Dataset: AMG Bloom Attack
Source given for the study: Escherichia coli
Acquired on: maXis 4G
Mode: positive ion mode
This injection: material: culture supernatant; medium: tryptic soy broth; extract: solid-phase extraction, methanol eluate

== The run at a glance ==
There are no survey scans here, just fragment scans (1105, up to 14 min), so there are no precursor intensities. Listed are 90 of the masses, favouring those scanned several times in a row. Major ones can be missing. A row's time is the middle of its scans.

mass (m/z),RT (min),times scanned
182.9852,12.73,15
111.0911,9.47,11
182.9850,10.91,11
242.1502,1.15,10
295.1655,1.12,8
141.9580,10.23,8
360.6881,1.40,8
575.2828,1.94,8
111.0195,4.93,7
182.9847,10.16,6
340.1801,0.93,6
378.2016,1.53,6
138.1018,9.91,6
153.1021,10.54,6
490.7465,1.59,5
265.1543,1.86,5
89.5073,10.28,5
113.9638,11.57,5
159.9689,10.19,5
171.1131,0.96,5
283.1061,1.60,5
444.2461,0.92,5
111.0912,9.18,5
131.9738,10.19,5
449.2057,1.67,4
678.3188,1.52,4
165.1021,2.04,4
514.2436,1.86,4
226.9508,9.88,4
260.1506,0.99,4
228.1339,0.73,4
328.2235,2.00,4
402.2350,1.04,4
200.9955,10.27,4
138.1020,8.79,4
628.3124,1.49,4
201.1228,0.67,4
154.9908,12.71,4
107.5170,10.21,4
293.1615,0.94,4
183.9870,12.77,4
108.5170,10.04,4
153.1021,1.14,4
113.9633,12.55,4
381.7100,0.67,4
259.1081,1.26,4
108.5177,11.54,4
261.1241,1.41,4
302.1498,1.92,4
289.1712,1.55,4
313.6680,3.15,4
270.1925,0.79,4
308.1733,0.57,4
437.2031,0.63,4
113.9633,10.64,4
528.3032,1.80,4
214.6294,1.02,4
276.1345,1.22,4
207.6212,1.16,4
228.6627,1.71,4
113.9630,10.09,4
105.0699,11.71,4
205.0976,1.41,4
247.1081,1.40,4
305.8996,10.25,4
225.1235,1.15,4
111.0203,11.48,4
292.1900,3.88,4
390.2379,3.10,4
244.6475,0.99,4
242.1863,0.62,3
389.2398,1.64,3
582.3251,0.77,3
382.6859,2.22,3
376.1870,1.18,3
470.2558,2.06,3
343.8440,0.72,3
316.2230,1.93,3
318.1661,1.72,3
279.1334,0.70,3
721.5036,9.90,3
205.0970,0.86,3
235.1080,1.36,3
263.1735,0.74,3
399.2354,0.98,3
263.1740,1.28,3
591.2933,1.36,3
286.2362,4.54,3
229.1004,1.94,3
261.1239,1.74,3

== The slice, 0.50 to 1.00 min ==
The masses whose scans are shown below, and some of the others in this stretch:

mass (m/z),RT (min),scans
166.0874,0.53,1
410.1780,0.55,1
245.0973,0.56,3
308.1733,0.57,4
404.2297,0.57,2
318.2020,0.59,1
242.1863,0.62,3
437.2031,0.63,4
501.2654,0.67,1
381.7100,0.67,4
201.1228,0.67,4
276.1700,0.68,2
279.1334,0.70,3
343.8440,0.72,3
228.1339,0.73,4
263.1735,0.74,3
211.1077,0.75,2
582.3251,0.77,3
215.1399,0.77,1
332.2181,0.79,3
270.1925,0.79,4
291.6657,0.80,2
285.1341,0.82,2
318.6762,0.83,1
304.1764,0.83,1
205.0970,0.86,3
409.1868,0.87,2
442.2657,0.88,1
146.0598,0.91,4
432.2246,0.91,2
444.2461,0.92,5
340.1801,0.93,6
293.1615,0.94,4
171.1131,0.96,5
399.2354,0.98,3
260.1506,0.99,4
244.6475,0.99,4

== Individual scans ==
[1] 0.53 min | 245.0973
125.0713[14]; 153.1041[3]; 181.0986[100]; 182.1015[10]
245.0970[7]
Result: The ion is C10H17N2O3S+.

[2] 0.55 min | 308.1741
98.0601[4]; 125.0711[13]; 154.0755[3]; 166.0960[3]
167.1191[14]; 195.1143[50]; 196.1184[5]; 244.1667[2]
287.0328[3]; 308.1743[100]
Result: C14H22N5O3+; most likely C14H21N5O3 as [M+H]+. No structure assigned. Confidence 0.80.
Peak assignments: 308.1743 C14H22N5O3+ precursor | 195.1143 C10H15N2O2+ | 167.1191 C9H15N2O+ | 166.0960 C8H12N3O+ | 125.0711 C6H9N2O+ | 98.0601 C5H8NO+

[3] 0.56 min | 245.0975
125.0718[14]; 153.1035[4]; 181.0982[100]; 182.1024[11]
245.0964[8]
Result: [M+H]+ of C10H16N2O3S; a weak lead is Cyclo(L-Pro-OMet), C[S+]([O-])CCC1NC(=O)C2CCCN2C1=O or something close to it. Confidence 0.63.
Peak assignments: 245.0964 C10H17N2O3S+ precursor | 153.1035 C8H13N2O+ loss of C2H4O2S | 125.0718 C6H9N2O+

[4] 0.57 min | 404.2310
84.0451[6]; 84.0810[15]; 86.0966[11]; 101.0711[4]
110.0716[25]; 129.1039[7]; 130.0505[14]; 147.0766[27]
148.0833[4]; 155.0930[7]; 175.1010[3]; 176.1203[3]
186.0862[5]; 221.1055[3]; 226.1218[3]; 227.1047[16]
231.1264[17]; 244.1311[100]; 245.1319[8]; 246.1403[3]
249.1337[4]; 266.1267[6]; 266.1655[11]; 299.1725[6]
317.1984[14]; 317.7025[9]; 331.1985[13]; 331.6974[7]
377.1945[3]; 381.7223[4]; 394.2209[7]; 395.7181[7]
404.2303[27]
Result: Low-mass fragments fit 86.0966 C5H12N+, 84.0810 C5H10N+, 84.0451 C4H6NO+. Often a marker: 84.0810 (lysine or pipecolate immonium); isomers are possible.

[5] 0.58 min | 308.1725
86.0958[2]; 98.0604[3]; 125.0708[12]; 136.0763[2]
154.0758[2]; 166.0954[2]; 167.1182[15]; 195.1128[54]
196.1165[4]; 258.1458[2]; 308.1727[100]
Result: C14H22N5O3+; most likely C14H21N5O3 as [M+H]+. No structure assigned. Confidence 0.82.
Peak assignments: 308.1727 C14H22N5O3+ precursor | 195.1128 C10H15N2O2+ | 167.1182 C9H15N2O+ | 125.0708 C6H9N2O+ | 98.0604 C5H8NO+

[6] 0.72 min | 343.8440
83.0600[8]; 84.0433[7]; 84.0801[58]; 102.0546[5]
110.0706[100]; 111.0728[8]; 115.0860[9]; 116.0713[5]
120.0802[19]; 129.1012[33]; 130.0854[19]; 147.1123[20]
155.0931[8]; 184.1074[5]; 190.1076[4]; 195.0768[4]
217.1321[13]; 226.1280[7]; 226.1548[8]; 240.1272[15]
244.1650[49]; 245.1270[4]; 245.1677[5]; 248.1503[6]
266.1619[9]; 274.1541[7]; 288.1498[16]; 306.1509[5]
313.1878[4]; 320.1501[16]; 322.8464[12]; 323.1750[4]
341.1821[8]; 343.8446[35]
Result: Low-mass fragments fit 115.0860 C5H11N2O+, 102.0546 C4H8NO2+, 84.0801 C5H10N+. Often a marker: 84.0801 (lysine or pipecolate immonium); isomers are possible.

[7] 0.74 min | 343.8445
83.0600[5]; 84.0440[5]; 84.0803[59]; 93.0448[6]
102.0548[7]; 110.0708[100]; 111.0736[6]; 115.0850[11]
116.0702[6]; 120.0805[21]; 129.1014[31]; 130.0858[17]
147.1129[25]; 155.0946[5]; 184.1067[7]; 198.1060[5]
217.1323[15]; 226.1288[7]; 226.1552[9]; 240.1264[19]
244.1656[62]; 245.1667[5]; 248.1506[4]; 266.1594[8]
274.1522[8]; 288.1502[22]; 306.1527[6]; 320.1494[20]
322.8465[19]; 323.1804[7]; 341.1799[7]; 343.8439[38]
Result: Low-mass fragments fit 116.0702 C5H10NO2+, 115.0850 C5H11N2O+, 102.0548 C4H8NO2+, 84.0803 C5H10N+. Often a marker: 84.0803 (lysine or pipecolate immonium); isomers are possible.

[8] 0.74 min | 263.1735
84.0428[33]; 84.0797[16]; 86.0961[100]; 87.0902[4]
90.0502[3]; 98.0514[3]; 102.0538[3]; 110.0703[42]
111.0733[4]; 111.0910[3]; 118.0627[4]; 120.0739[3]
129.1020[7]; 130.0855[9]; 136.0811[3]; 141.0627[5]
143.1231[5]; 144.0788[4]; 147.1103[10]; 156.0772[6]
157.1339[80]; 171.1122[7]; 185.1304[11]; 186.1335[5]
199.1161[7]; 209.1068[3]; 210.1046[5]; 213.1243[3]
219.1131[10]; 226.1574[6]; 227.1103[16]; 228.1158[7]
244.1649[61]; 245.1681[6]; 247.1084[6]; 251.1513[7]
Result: Tentative composition C15H23N2O2+. A better scan would help confirm this. Confidence 0.55.
Peak assignments: 219.1131 C12H15N2O2+ loss of C3H8 | 185.1304 C14H17+ loss of CH6N2O2 | 171.1122 C8H15N2O2+ loss of C7H8 | 157.1339 C8H17N2O+ | 144.0788 C10H10N+ | 130.0855 C6H12NO2+ | 129.1020 C6H13N2O+ | 86.0961 C5H12N+ | 84.0797 C5H10N+ | 84.0428 C4H6NO+

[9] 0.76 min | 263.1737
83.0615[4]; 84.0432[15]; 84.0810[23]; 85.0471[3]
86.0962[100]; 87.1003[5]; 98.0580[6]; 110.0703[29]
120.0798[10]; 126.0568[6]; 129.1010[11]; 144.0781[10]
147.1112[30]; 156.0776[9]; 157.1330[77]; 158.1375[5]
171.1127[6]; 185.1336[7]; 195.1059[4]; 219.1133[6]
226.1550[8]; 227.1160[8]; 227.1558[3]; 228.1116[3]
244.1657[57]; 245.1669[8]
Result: Tentative composition C15H23N2O2+. A better scan would help confirm this. Confidence 0.63.
Peak assignments: 219.1133 C12H15N2O2+ loss of C3H8 | 185.1336 C14H17+ loss of CH6N2O2 | 171.1127 C8H15N2O2+ loss of C7H8 | 157.1330 C8H17N2O+ | 147.1112 C6H15N2O2+ | 129.1010 C6H13N2O+ | 120.0798 C8H10N+ | 86.0962 C5H12N+ | 84.0810 C5H10N+ | 84.0432 C4H6NO+

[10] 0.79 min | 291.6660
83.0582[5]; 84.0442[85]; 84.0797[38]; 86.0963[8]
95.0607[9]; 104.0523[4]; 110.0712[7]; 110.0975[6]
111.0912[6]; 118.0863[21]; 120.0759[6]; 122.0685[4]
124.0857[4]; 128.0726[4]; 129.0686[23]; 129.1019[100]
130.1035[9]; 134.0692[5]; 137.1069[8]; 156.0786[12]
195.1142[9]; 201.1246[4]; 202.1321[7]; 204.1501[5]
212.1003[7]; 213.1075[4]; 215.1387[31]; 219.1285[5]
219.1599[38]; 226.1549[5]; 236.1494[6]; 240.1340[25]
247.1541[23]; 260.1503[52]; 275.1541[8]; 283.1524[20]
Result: Low-mass fragments fit 86.0963 C5H12N+, 84.0797 C5H10N+. Often a marker: 84.0797 (lysine or pipecolate immonium); isomers are possible.

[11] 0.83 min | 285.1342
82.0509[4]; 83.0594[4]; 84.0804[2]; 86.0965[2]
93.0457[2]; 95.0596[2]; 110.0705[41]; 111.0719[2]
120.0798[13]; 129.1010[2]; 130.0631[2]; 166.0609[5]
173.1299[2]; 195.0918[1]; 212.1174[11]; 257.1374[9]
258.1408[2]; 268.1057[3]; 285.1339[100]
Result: [M+H]+ of C15H16N4O2; a weak lead is CYCLO(-HIS-PHE), O=C1NC(Cc2cnc[nH]2)C(=O)NC1Cc1ccccc1 or something close to it. Confidence 0.70. Class: Carboxylic acids and derivatives.
Peak assignments: 285.1339 C15H17N4O2+ precursor | 268.1057 C15H14N3O2+ loss of NH3 | 257.1374 C14H17N4O+ loss of CO | 212.1174 C13H14N3+ loss of C2H3NO2 | 166.0609 C7H8N3O2+ | 120.0798 C8H10N+ | 110.0705 C5H8N3+ | 86.0965 C5H12N+ | 84.0804 C5H10N+ | 83.0594 C4H7N2+

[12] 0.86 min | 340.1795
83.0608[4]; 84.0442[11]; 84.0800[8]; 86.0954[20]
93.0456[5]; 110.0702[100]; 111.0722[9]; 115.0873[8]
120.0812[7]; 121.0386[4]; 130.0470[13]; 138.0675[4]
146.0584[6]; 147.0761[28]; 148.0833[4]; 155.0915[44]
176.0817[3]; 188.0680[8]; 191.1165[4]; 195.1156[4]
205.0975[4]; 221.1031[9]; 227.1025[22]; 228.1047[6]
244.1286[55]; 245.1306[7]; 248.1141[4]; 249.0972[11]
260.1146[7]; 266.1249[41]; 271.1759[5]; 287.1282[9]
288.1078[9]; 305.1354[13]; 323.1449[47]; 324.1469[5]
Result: Low-mass fragments fit 120.0812 C8H10N+, 115.0873 C5H11N2O+, 86.0954 C5H12N+, 84.0800 C5H10N+. Often a marker: 86.0954 (leucine or isoleucine immonium); isomers are possible.

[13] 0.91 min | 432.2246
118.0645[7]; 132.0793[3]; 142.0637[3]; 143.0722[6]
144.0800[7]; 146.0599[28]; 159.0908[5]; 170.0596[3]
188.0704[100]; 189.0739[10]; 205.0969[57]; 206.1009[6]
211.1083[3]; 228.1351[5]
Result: [M+H]+ of C21H29N5O5; a weak lead is CC(C)CC(NC(=O)C(N)CC(N)=O)C(=O)NC(Cc1c[nH]c2ccccc12)C(=O)O or something close to it. Confidence 0.52.
Structure candidates for C21H29N5O5 [M+H]+, most likely first: CC(C)CC(NC(=O)C(N)CC(N)=O)C(=O)NC(Cc1c[nH]c2ccccc12)C(=O)O: 0.23 | CCC(C)C(NC(=O)C(N)CC(N)=O)C(=O)NC(Cc1c[nH]c2ccccc12)C(=O)O: 0.07 | something else: 0.70
Peak assignments: 205.0969 C11H13N2O2+ | 188.0704 C11H10NO2+ | 159.0908 C10H11N2+ | 146.0599 C9H8NO+ | 144.0800 C10H10N+ | 118.0645 C8H8N+

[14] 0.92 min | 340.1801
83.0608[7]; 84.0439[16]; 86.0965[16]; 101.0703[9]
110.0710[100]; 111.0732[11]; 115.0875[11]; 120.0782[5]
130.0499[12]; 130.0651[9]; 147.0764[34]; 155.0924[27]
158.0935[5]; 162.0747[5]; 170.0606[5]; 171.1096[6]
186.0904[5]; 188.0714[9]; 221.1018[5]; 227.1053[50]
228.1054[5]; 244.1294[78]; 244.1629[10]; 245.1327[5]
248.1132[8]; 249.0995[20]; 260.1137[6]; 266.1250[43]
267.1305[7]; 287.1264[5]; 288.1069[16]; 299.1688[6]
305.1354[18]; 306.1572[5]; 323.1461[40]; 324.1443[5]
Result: Tentatively Alogliptin, Cn1c(=O)cc(N2CCCC(N)C2)n(Cc2ccccc2C#N)c1=O (C18H21N5O2, [M+H]+). A better scan would help confirm this. Confidence 0.51.
Structure candidates for C18H21N5O2 [M+H]+, most likely first: Alogliptin, Cn1c(=O)cc(N2CCCC(N)C2)n(Cc2ccccc2C#N)c1=O: 0.51 | something else: 0.49
Peak assignments: 324.1443 C17H18N5O2+ loss of CH4 | 323.1461 C18H19N4O2+ loss of NH3 | 287.1264 C18H15N4+ loss of 2 H2O + NH3 | 260.1137 C12H14N5O2+ loss of C6H8 | 248.1132 C11H14N5O2+ loss of C7H8 | 227.1053 C15H15O2+ | 221.1018 C10H13N4O2+ | 188.0714 C11H10NO2+ | 186.0904 C12H12NO+ | 170.0606 C11H8NO+ | 158.0935 C6H12N3O2+ | 155.0924 C6H11N4O+ | 130.0651 C9H8N+ | 115.0875 C5H11N2O+ | 110.0710 C5H8N3+ | 101.0703 C4H9N2O+ | 86.0965 C5H12N+ | 84.0439 C4H6NO+ | 83.0608 C4H7N2+

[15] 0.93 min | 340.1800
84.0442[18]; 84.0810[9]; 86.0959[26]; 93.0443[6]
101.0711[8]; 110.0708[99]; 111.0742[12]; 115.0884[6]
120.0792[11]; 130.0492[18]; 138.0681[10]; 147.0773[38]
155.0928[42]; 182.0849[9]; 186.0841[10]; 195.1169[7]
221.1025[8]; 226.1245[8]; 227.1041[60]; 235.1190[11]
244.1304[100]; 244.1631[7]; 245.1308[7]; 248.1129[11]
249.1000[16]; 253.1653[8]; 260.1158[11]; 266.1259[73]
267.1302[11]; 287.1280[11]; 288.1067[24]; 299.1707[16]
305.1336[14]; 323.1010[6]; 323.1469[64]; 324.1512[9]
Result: [M+H]+ of C18H21N5O2; a weak lead is Alogliptin, Cn1c(=O)cc(N2CCCC(N)C2)n(Cc2ccccc2C#N)c1=O or something close to it. A better scan would help confirm this. Confidence 0.70.
Structure candidates for C18H21N5O2 [M+H]+, most likely first: Alogliptin, Cn1c(=O)cc(N2CCCC(N)C2)n(Cc2ccccc2C#N)c1=O: 0.39 | something else: 0.61
Peak assignments: 323.1469 C18H19N4O2+ loss of NH3 | 287.1280 C18H15N4+ loss of 2 H2O + NH3 | 266.1259 C16H16N3O+ loss of C2H6N2O | 248.1129 C11H14N5O2+ loss of C7H8 | 235.1190 C11H15N4O2+ | 221.1025 C10H13N4O2+ | 195.1169 C15H15+ | 155.0928 C6H11N4O+ | 120.0792 C8H10N+ | 110.0708 C5H8N3+ | 101.0711 C4H9N2O+ | 93.0443 C5H5N2+ | 86.0959 C5H12N+ | 84.0810 C5H10N+ | 84.0442 C4H6NO+

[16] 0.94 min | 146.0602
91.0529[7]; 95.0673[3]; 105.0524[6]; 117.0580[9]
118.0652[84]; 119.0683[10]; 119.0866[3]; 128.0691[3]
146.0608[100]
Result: The ion is C9H8NO+. A better scan would help confirm this. Confidence 0.98.
Peak assignments: 146.0608 C9H8NO+ precursor | 118.0652 C8H8N+ loss of CO | 91.0529 C7H7+ loss of C2HNO

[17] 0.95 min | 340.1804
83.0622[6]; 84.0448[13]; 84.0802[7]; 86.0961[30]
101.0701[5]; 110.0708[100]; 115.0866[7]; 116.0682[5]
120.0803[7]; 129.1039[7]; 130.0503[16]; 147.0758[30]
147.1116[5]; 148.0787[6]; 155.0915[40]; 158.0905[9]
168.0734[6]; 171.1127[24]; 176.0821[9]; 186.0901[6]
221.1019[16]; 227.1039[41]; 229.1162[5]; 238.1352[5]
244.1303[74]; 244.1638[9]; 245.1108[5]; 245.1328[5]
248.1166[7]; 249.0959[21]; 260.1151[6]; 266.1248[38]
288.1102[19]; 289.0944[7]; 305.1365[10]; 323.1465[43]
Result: [M+H]+ of C18H21N5O2; a weak lead is Alogliptin, Cn1c(=O)cc(N2CCCC(N)C2)n(Cc2ccccc2C#N)c1=O or something close to it. A better scan would help confirm this. Confidence 0.63.
Structure candidates for C18H21N5O2 [M+H]+, most likely first: Alogliptin, Cn1c(=O)cc(N2CCCC(N)C2)n(Cc2ccccc2C#N)c1=O: 0.39 | something else: 0.61
Peak assignments: 323.1465 C18H19N4O2+ loss of NH3 | 305.1365 C18H17N4O+ loss of H2O + NH3 | 248.1166 C16H14N3+ loss of C2H8N2O2 | 221.1019 C10H13N4O2+ | 186.0901 C12H12NO+ | 176.0821 C9H10N3O+ | 171.1127 C8H15N2O2+ | 158.0905 C6H12N3O2+ | 155.0915 C6H11N4O+ | 147.1116 C6H15N2O2+ | 120.0803 C8H10N+ | 115.0866 C5H11N2O+ | 110.0708 C5H8N3+ | 101.0701 C4H9N2O+ | 86.0961 C5H12N+ | 84.0802 C5H10N+ | 84.0448 C4H6NO+

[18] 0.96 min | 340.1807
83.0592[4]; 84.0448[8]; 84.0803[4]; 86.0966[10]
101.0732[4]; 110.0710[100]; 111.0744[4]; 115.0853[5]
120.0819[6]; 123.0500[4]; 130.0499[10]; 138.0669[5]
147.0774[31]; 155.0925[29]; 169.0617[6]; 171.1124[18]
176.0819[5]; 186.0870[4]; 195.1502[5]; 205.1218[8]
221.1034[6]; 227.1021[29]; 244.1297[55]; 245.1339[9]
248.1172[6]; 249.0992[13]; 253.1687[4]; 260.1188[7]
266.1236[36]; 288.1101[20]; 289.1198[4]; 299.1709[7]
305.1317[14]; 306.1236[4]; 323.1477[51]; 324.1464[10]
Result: Low-mass fragments fit 86.0966 C5H12N+, 84.0448 C4H6NO+.

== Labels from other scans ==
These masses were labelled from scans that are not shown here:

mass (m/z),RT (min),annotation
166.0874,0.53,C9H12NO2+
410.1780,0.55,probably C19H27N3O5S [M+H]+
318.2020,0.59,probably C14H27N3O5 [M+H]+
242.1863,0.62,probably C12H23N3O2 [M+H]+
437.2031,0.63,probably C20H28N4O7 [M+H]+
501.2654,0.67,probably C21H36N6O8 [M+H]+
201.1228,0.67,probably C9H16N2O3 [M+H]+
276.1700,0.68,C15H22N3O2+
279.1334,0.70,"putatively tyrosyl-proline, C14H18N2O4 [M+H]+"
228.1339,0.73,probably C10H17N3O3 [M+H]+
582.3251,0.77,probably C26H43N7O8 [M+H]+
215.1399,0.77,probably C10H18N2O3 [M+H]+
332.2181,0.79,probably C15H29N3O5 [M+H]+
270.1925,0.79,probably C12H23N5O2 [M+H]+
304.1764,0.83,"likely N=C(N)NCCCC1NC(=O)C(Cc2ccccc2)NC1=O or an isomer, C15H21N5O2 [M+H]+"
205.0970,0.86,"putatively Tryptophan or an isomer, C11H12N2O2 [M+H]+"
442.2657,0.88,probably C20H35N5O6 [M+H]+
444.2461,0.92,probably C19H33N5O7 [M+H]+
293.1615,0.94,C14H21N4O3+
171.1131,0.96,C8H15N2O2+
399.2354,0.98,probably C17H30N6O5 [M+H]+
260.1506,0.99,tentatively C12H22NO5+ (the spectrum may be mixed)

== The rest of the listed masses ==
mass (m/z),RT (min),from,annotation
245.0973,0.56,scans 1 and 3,"tentatively Cyclo(L-Pro-OMet) or an isomer, C10H16N2O3S [M+H]+"
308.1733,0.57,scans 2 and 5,probably C14H21N5O3 [M+H]+
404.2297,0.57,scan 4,unknown
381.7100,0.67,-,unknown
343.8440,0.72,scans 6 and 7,unknown
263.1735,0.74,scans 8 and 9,tentatively C15H23N2O2+
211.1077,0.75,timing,probably [M+H-NH3]+ of the molecule that gives 228.1339 (C10H17N3O3)
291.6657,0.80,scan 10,unknown
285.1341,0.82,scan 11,"tentatively CYCLO(-HIS-PHE) or an isomer, C15H16N4O2 [M+H]+"
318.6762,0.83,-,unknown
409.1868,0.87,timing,probably [2M+H]+ of the molecule that gives 205.0970 (putatively Tryptophan or an isomer)
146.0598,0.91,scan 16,probably C9H8NO+
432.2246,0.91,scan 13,"tentatively CC(C)CC(NC(=O)C(N)CC(N)=O)C(=O)NC(Cc1c[nH]c2ccccc12)C(=O)O or an isomer, C21H29N5O5 [M+H]+"
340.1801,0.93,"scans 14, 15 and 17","tentatively Alogliptin, C18H21N5O2 [M+H]+"
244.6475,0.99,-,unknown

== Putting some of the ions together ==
- At 0.73 min, 2 masses probably come from one molecule, C10H17N3O3: 228.1339 [M+H]+ and 211.1077 [M+H-NH3]+.
- At 0.86 min, 2 masses probably come from one molecule, putatively Tryptophan or an isomer (C11H12N2O2): 205.0970 [M+H]+ and 409.1868 [2M+H]+.